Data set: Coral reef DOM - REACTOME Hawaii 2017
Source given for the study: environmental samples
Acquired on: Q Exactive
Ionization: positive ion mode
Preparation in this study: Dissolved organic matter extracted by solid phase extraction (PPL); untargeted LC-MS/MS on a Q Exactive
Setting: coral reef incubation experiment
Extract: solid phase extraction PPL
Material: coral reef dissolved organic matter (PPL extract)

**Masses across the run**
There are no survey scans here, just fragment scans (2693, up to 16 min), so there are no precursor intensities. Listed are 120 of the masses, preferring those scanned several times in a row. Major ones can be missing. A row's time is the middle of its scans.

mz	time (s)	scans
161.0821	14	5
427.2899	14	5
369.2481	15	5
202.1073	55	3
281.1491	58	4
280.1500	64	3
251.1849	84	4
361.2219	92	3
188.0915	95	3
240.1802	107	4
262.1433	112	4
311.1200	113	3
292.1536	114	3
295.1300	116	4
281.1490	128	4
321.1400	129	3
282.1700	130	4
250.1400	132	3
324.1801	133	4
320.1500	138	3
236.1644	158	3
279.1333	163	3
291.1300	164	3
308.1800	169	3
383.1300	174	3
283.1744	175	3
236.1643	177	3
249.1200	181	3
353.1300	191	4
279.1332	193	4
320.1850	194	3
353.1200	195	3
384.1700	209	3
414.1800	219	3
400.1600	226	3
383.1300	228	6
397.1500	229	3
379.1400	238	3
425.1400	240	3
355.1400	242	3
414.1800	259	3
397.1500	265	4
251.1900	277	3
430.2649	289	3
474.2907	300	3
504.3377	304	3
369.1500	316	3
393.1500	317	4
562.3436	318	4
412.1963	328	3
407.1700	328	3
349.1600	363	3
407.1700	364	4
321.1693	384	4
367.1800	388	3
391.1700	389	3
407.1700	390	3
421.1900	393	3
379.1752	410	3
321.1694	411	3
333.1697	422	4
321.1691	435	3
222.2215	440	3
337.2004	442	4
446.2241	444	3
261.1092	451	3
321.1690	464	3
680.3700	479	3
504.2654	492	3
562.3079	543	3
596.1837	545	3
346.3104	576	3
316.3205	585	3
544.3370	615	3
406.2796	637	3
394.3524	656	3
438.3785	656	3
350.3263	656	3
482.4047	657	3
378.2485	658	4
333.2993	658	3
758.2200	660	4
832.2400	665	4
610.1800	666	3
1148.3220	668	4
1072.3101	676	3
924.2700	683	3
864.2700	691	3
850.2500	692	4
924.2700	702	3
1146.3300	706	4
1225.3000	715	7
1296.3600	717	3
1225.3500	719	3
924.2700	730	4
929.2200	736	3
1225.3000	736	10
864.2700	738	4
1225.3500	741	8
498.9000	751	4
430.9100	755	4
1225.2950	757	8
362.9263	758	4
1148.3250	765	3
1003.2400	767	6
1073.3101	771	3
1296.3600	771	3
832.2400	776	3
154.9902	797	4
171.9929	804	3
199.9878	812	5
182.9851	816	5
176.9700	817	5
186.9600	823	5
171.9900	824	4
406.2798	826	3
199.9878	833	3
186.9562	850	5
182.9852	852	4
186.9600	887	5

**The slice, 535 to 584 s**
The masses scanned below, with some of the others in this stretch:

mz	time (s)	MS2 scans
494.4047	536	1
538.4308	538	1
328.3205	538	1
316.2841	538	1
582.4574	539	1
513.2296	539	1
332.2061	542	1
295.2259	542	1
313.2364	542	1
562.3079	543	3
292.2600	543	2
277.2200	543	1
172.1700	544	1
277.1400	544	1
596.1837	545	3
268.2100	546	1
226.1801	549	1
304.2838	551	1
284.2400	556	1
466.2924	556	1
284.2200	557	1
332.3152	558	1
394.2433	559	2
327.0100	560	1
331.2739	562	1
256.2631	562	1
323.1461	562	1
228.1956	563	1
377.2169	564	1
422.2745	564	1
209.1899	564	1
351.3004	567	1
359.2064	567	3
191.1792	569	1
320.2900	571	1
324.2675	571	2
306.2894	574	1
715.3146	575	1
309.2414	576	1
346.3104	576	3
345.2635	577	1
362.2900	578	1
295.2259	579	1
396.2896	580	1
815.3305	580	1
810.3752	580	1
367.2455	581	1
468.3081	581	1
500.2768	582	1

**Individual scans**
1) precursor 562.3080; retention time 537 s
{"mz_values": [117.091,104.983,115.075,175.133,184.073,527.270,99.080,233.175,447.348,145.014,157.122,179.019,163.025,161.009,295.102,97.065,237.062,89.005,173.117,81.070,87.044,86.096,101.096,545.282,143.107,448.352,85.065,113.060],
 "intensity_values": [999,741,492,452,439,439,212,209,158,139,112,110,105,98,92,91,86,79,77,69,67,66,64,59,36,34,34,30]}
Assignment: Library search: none. Formula: undetermined. Fragments with one fitting formula: 173.117 C9H17O3+, 157.122 C9H17O2+, 117.091 C6H13O2+, 115.075 C6H11O2+, 101.096 C6H13O+, 99.080 C6H11O+, 97.065 C6H9O+, 87.044 C4H7O2+, 86.096 C5H12N+, 81.070 C6H9+.

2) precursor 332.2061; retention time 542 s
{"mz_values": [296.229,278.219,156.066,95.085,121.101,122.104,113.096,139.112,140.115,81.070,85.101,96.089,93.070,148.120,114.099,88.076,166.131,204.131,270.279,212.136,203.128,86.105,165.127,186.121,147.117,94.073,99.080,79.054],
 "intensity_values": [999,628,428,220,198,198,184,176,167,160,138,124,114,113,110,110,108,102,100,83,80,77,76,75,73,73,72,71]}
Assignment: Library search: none. Formula: undetermined. Fragments with one fitting formula: 165.127 C11H17O+, 156.066 C7H10NO3+, 147.117 C11H15+, 139.112 C9H15O+, 121.101 C9H13+, 113.096 C7H13O+, 99.080 C6H11O+, 95.085 C7H11+, 93.070 C7H9+, 88.076 C4H10NO+, 85.101 C6H13+, 81.070 C6H9+, 79.054 C6H7+.

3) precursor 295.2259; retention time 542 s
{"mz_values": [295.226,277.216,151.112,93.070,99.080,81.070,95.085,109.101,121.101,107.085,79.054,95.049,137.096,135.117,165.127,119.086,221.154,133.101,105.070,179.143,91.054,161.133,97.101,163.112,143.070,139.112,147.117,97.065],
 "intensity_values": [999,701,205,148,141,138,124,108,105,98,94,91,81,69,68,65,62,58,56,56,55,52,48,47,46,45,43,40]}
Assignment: Level 3: C18H30O3 | [M+H]+ | FA 18:3;O or isomer. Belongs to fatty acid.
Peak assignments:
79.054: C6H7+
81.070: C6H9+
91.054: C7H7+
93.070: C7H9+
95.085: C7H11+
97.065: C6H9O+ (loss of C12H22O2)
97.101: C7H13+ (loss of C11H18O3)
99.080: C6H11O+ (loss of C12H20O2)
105.070: C8H9+ (loss of C10H22O3)
107.085: C8H11+ (loss of C10H20O3)
109.101: C8H13+ (loss of C10H18O3)
119.086: C9H11+ (loss of C9H20O3)
121.101: C9H13+ (loss of C9H18O3)
133.101: C10H13+ (loss of C8H18O3)
135.117: C10H15+ (loss of C8H16O3)
137.096: C9H13O+ (loss of C9H18O2)
139.112: C9H15O+ (loss of C9H16O2)
147.117: C11H15+ (loss of C7H16O3)
151.112: C10H15O+ (loss of C8H16O2)
161.133: C12H17+ (loss of C6H14O3)
163.112: C11H15O+ (loss of C7H16O2)
165.127: C11H17O+ (loss of C7H14O2)
179.143: C12H19O+ (loss of C6H12O2)
221.154: C14H21O2+ (loss of C4H10O)
277.216: C18H29O2+ (loss of H2O)
295.226: C18H31O3+ (precursor)

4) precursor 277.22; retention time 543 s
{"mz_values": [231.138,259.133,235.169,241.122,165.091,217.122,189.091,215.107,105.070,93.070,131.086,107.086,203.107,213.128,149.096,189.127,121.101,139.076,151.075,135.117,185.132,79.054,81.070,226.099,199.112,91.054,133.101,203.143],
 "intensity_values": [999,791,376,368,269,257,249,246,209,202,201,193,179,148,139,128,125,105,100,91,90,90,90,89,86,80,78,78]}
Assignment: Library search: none. Formula: undetermined.

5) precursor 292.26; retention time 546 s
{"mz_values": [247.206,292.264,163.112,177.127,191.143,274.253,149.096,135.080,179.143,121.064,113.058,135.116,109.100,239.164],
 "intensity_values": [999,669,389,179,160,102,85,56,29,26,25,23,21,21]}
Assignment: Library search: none. Formula: undetermined.

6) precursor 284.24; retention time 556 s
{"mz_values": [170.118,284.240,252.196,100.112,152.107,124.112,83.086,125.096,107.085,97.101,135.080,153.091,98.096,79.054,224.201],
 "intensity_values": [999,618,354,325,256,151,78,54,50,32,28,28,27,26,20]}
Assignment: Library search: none. Formula: undetermined. Fragments with one fitting formula: 124.112 C8H14N+, 100.112 C6H14N+, 83.086 C6H11+.

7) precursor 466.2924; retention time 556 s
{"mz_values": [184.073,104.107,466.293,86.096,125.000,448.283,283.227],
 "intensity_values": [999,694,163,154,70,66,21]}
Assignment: Fragments are those of a lysophosphatidylcholine. Mass fits LPC 14:1, C22H44NO7P, as [M+H]+. The chain is known only by its carbons and double bonds.
Peak assignments:
86.096: C5H12N+
104.107: C5H14NO+
125.000: C2H6O4P+
184.073: C5H15NO4P+
448.283: C22H43NO6P+ (loss of H2O)
466.293: C22H45NO7P+ (precursor)

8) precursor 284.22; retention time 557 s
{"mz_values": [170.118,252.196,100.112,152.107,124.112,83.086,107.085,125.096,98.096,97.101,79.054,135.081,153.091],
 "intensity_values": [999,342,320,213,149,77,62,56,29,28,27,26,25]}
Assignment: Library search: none. Formula: undetermined. Fragments with one fitting formula: 107.085 C8H11+, 100.112 C6H14N+, 83.086 C6H11+.

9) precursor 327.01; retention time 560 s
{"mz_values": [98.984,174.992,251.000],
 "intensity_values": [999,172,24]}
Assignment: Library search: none. Formula: undetermined.

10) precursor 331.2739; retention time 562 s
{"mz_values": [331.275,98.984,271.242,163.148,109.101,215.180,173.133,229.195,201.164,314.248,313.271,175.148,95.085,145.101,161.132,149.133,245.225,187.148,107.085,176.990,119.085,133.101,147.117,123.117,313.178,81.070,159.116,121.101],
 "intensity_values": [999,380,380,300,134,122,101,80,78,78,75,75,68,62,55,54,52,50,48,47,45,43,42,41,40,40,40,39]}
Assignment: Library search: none. Formula: undetermined. Fragments with one fitting formula: 173.133 C13H17+, 163.148 C12H19+, 161.132 C12H17+, 159.116 C12H15+, 149.133 C11H17+, 147.117 C11H15+, 145.101 C11H13+, 133.101 C10H13+, 123.117 C9H15+, 121.101 C9H13+, 119.085 C9H11+, 109.101 C8H13+, 107.085 C8H11+, 95.085 C7H11+, 81.070 C6H9+.

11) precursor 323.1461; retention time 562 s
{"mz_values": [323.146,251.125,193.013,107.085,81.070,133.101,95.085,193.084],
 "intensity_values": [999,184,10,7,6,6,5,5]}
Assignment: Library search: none. Formula: undetermined.

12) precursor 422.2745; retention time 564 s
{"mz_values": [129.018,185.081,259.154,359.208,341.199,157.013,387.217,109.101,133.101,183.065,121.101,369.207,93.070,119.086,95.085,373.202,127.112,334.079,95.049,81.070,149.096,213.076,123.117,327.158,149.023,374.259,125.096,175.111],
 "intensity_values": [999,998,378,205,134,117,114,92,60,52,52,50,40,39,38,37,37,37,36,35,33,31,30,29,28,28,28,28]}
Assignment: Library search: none. Formula: undetermined. Fragments with one fitting formula: 157.013 C6H5O5+, 133.101 C10H13+, 129.018 C5H5O4+, 121.101 C9H13+, 109.101 C8H13+.

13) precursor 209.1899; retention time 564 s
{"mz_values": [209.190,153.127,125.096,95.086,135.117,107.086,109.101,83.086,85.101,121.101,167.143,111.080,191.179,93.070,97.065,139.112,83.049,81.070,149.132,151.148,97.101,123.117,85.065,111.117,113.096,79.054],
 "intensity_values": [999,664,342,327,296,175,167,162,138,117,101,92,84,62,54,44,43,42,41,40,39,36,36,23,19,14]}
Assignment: Neutral formula C14H26O2 ([M+H-H2O]+); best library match 2,4,7,9-Tetramethyl-5-decyne-4,7-diol, SMILES CC(C)CC(C)(O)C#CC(C)(O)CC(C)C. Class: Organooxygen compounds.
Peak assignments:
83.086: C6H11+ (loss of C8H14O)
85.101: C6H13+ (loss of C8H12O)
95.086: C7H11+ (loss of C7H14O)
107.086: C8H11+ (loss of C6H14O)
109.101: C8H13+ (loss of C6H12O)
111.080: C7H11O+ (loss of C7H14)
121.101: C9H13+ (loss of C5H12O)
125.096: C8H13O+ (*C#CC(C)(O)CC(C)C)
135.117: C10H15+ (loss of C4H10O)
139.112: C9H15O+ (loss of C5H10)
153.127: C10H17O+ (loss of C4H8)
167.143: C11H19O+ (loss of C3H6)
191.179: C14H23+ (loss of H2O)
209.190: C14H25O+ (precursor)

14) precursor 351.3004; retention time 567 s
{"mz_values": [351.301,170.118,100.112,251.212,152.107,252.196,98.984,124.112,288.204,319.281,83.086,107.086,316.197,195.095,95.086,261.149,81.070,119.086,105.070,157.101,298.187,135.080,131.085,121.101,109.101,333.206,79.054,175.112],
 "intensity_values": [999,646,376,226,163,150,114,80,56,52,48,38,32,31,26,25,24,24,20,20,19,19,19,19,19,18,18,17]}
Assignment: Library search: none. Formula: undetermined. Fragments with one fitting formula: 170.118 C9H16NO2+, 152.107 C9H14NO+, 124.112 C8H14N+, 107.086 C8H11+, 100.112 C6H14N+, 83.086 C6H11+.

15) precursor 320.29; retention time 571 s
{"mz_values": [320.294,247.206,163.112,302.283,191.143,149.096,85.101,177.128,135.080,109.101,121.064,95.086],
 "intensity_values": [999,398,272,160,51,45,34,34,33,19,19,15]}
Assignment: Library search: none. Formula: undetermined. Fragments with one fitting formula: 85.101 C6H13+.

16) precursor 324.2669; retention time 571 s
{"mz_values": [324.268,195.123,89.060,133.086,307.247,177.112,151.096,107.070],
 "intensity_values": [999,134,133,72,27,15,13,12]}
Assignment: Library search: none. Formula: undetermined. Fragments with one fitting formula: 107.070 C4H11O3+, 89.060 C4H9O2+.

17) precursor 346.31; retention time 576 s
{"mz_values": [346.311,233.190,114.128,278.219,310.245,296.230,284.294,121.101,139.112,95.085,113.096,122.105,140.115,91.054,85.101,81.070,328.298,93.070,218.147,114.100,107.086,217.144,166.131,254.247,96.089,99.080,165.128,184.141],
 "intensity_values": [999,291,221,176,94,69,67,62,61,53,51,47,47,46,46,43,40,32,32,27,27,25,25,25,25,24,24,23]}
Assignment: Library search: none. Formula: undetermined. Fragments with one fitting formula: 165.128 C11H17O+, 139.112 C9H15O+, 121.101 C9H13+, 114.128 C7H16N+, 113.096 C7H13O+, 107.086 C8H11+, 99.080 C6H11O+, 95.085 C7H11+, 93.070 C7H9+, 91.054 C7H7+, 85.101 C6H13+, 81.070 C6H9+.

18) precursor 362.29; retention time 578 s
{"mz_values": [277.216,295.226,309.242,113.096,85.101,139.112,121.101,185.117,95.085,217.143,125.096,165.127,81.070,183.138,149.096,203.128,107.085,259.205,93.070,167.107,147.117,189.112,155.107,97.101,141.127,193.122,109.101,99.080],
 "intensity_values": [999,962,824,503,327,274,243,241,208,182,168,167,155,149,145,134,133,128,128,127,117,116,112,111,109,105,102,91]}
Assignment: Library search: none. Formula: undetermined. Fragments with one fitting formula: 155.107 C9H15O2+, 149.096 C10H13O+, 147.117 C11H15+, 141.127 C9H17O+, 139.112 C9H15O+, 125.096 C8H13O+, 121.101 C9H13+, 113.096 C7H13O+, 109.101 C8H13+, 107.085 C8H11+, 99.080 C6H11O+, 97.101 C7H13+, 95.085 C7H11+, 93.070 C7H9+, 85.101 C6H13+, 81.070 C6H9+.

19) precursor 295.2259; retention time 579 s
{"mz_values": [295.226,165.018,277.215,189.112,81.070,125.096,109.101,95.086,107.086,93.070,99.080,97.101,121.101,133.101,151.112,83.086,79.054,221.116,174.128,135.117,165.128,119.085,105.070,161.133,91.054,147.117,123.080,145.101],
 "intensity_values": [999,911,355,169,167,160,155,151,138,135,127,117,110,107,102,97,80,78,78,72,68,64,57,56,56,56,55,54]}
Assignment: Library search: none. Formula: undetermined. Fragments with one fitting formula: 165.128 C11H17O+, 151.112 C10H15O+, 147.117 C11H15+, 135.117 C10H15+, 133.101 C10H13+, 125.096 C8H13O+, 123.080 C8H11O+, 121.101 C9H13+, 119.085 C9H11+, 109.101 C8H13+, 107.086 C8H11+, 105.070 C8H9+, 99.080 C6H11O+, 97.101 C7H13+, 95.086 C7H11+, 93.070 C7H9+, 91.054 C7H7+, 83.086 C6H11+, 81.070 C6H9+, 79.054 C6H7+.

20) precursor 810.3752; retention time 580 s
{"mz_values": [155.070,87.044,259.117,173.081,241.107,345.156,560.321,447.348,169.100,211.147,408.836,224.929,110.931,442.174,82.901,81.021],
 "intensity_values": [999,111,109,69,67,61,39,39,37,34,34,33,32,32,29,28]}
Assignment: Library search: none. Formula: undetermined. Fragments with one fitting formula: 173.081 C8H13O4+, 155.070 C8H11O3+, 87.044 C4H7O2+.

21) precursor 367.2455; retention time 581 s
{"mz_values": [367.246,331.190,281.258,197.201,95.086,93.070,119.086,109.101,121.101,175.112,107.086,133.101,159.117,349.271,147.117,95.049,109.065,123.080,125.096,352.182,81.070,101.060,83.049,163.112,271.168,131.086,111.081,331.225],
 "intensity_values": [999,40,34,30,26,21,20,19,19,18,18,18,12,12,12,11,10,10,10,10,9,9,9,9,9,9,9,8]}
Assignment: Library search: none. Formula: undetermined. Fragments with one fitting formula: 163.112 C11H15O+, 159.117 C12H15+, 147.117 C11H15+, 133.101 C10H13+, 131.086 C10H11+, 125.096 C8H13O+, 123.080 C8H11O+, 121.101 C9H13+, 119.086 C9H11+, 111.081 C7H11O+, 109.101 C8H13+, 109.065 C7H9O+, 107.086 C8H11+, 101.060 C5H9O2+, 95.086 C7H11+, 95.049 C6H7O+, 93.070 C7H9+, 83.049 C5H7O+, 81.070 C6H9+.

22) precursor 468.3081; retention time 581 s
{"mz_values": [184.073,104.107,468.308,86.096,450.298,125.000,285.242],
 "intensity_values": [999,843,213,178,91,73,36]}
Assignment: lysophosphatidylcholine; LPC 14:0; C22H46NO7P; [M+H]+.
Peak assignments:
86.096: C5H12N+
104.107: C5H14NO+
125.000: C2H6O4P+
184.073: C5H15NO4P+
450.298: C22H45NO6P+ (loss of H2O)
468.308: C22H47NO7P+ (precursor)

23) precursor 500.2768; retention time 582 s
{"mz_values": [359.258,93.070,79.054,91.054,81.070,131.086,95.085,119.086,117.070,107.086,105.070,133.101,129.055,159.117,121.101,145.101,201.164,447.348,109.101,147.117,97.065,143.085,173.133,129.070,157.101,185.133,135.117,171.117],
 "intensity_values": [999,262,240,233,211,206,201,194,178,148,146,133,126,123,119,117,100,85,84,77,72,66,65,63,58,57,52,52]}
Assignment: Level 3: LPE 20:5 | C25H42NO7P | [M+H]+.
Peak assignments:
79.054: C6H7+
81.070: C6H9+
91.054: C7H7+
93.070: C7H9+
95.085: C7H11+
97.065: C6H9O+
105.070: C8H9+
107.086: C8H11+
109.101: C8H13+
117.070: C9H9+
119.086: C9H11+
121.101: C9H13+
129.055: C6H9O3+
129.070: C10H9+
131.086: C10H11+
133.101: C10H13+
135.117: C10H15+
143.085: C11H11+
145.101: C11H13+
147.117: C11H15+
157.101: C12H13+
159.117: C12H15+
171.117: C13H15+
173.133: C13H17+
185.133: C14H17+
201.164: C15H21+
359.258: C23H35O3+ (loss of C2H8NO4P)

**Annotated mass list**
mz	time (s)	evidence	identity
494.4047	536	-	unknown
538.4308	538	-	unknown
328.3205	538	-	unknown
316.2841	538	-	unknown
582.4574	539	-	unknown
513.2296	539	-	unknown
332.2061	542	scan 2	unknown
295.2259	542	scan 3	tentatively FA 18:3;O or an isomer, C18H30O3 [M+H]+
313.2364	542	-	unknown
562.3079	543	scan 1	unknown
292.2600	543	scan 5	unknown
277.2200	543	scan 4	unknown
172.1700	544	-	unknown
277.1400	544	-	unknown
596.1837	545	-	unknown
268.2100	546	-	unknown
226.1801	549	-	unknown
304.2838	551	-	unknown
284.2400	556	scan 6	unknown
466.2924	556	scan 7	LPC 14:1, C22H44NO7P [M+H]+
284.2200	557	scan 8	unknown
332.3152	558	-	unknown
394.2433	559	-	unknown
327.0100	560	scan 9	unknown
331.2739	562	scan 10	unknown
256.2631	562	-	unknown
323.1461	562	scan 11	unknown
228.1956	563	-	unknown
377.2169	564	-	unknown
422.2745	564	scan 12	unknown
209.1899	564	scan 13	putatively 2,4,7,9-Tetramethyl-5-decyne-4,7-diol, C14H26O2 [M+H-H2O]+, usually a lab contaminant
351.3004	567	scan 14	unknown
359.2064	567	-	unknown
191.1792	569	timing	probably [M+H-2H2O]+ of the molecule that gives 209.1899 (putatively 2,4,7,9-Tetramethyl-5-decyne-4,7-diol), usually a lab contaminant
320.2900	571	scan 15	unknown
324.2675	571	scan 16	unknown
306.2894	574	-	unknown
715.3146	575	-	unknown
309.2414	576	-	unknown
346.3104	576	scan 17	unknown
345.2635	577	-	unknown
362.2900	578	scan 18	unknown
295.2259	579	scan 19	unknown
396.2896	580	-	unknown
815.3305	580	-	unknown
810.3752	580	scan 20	unknown
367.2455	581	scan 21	unknown
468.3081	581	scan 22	LPC 14:0, C22H46NO7P [M+H]+
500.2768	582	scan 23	LPE 20:5, C25H42NO7P [M+H]+

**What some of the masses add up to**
- At 564 s, 2 masses probably come from one molecule, putatively 2,4,7,9-Tetramethyl-5-decyne-4,7-diol (C14H26O2), usually a lab contaminant: 209.1899 [M+H-H2O]+ and 191.1792 [M+H-2H2O]+.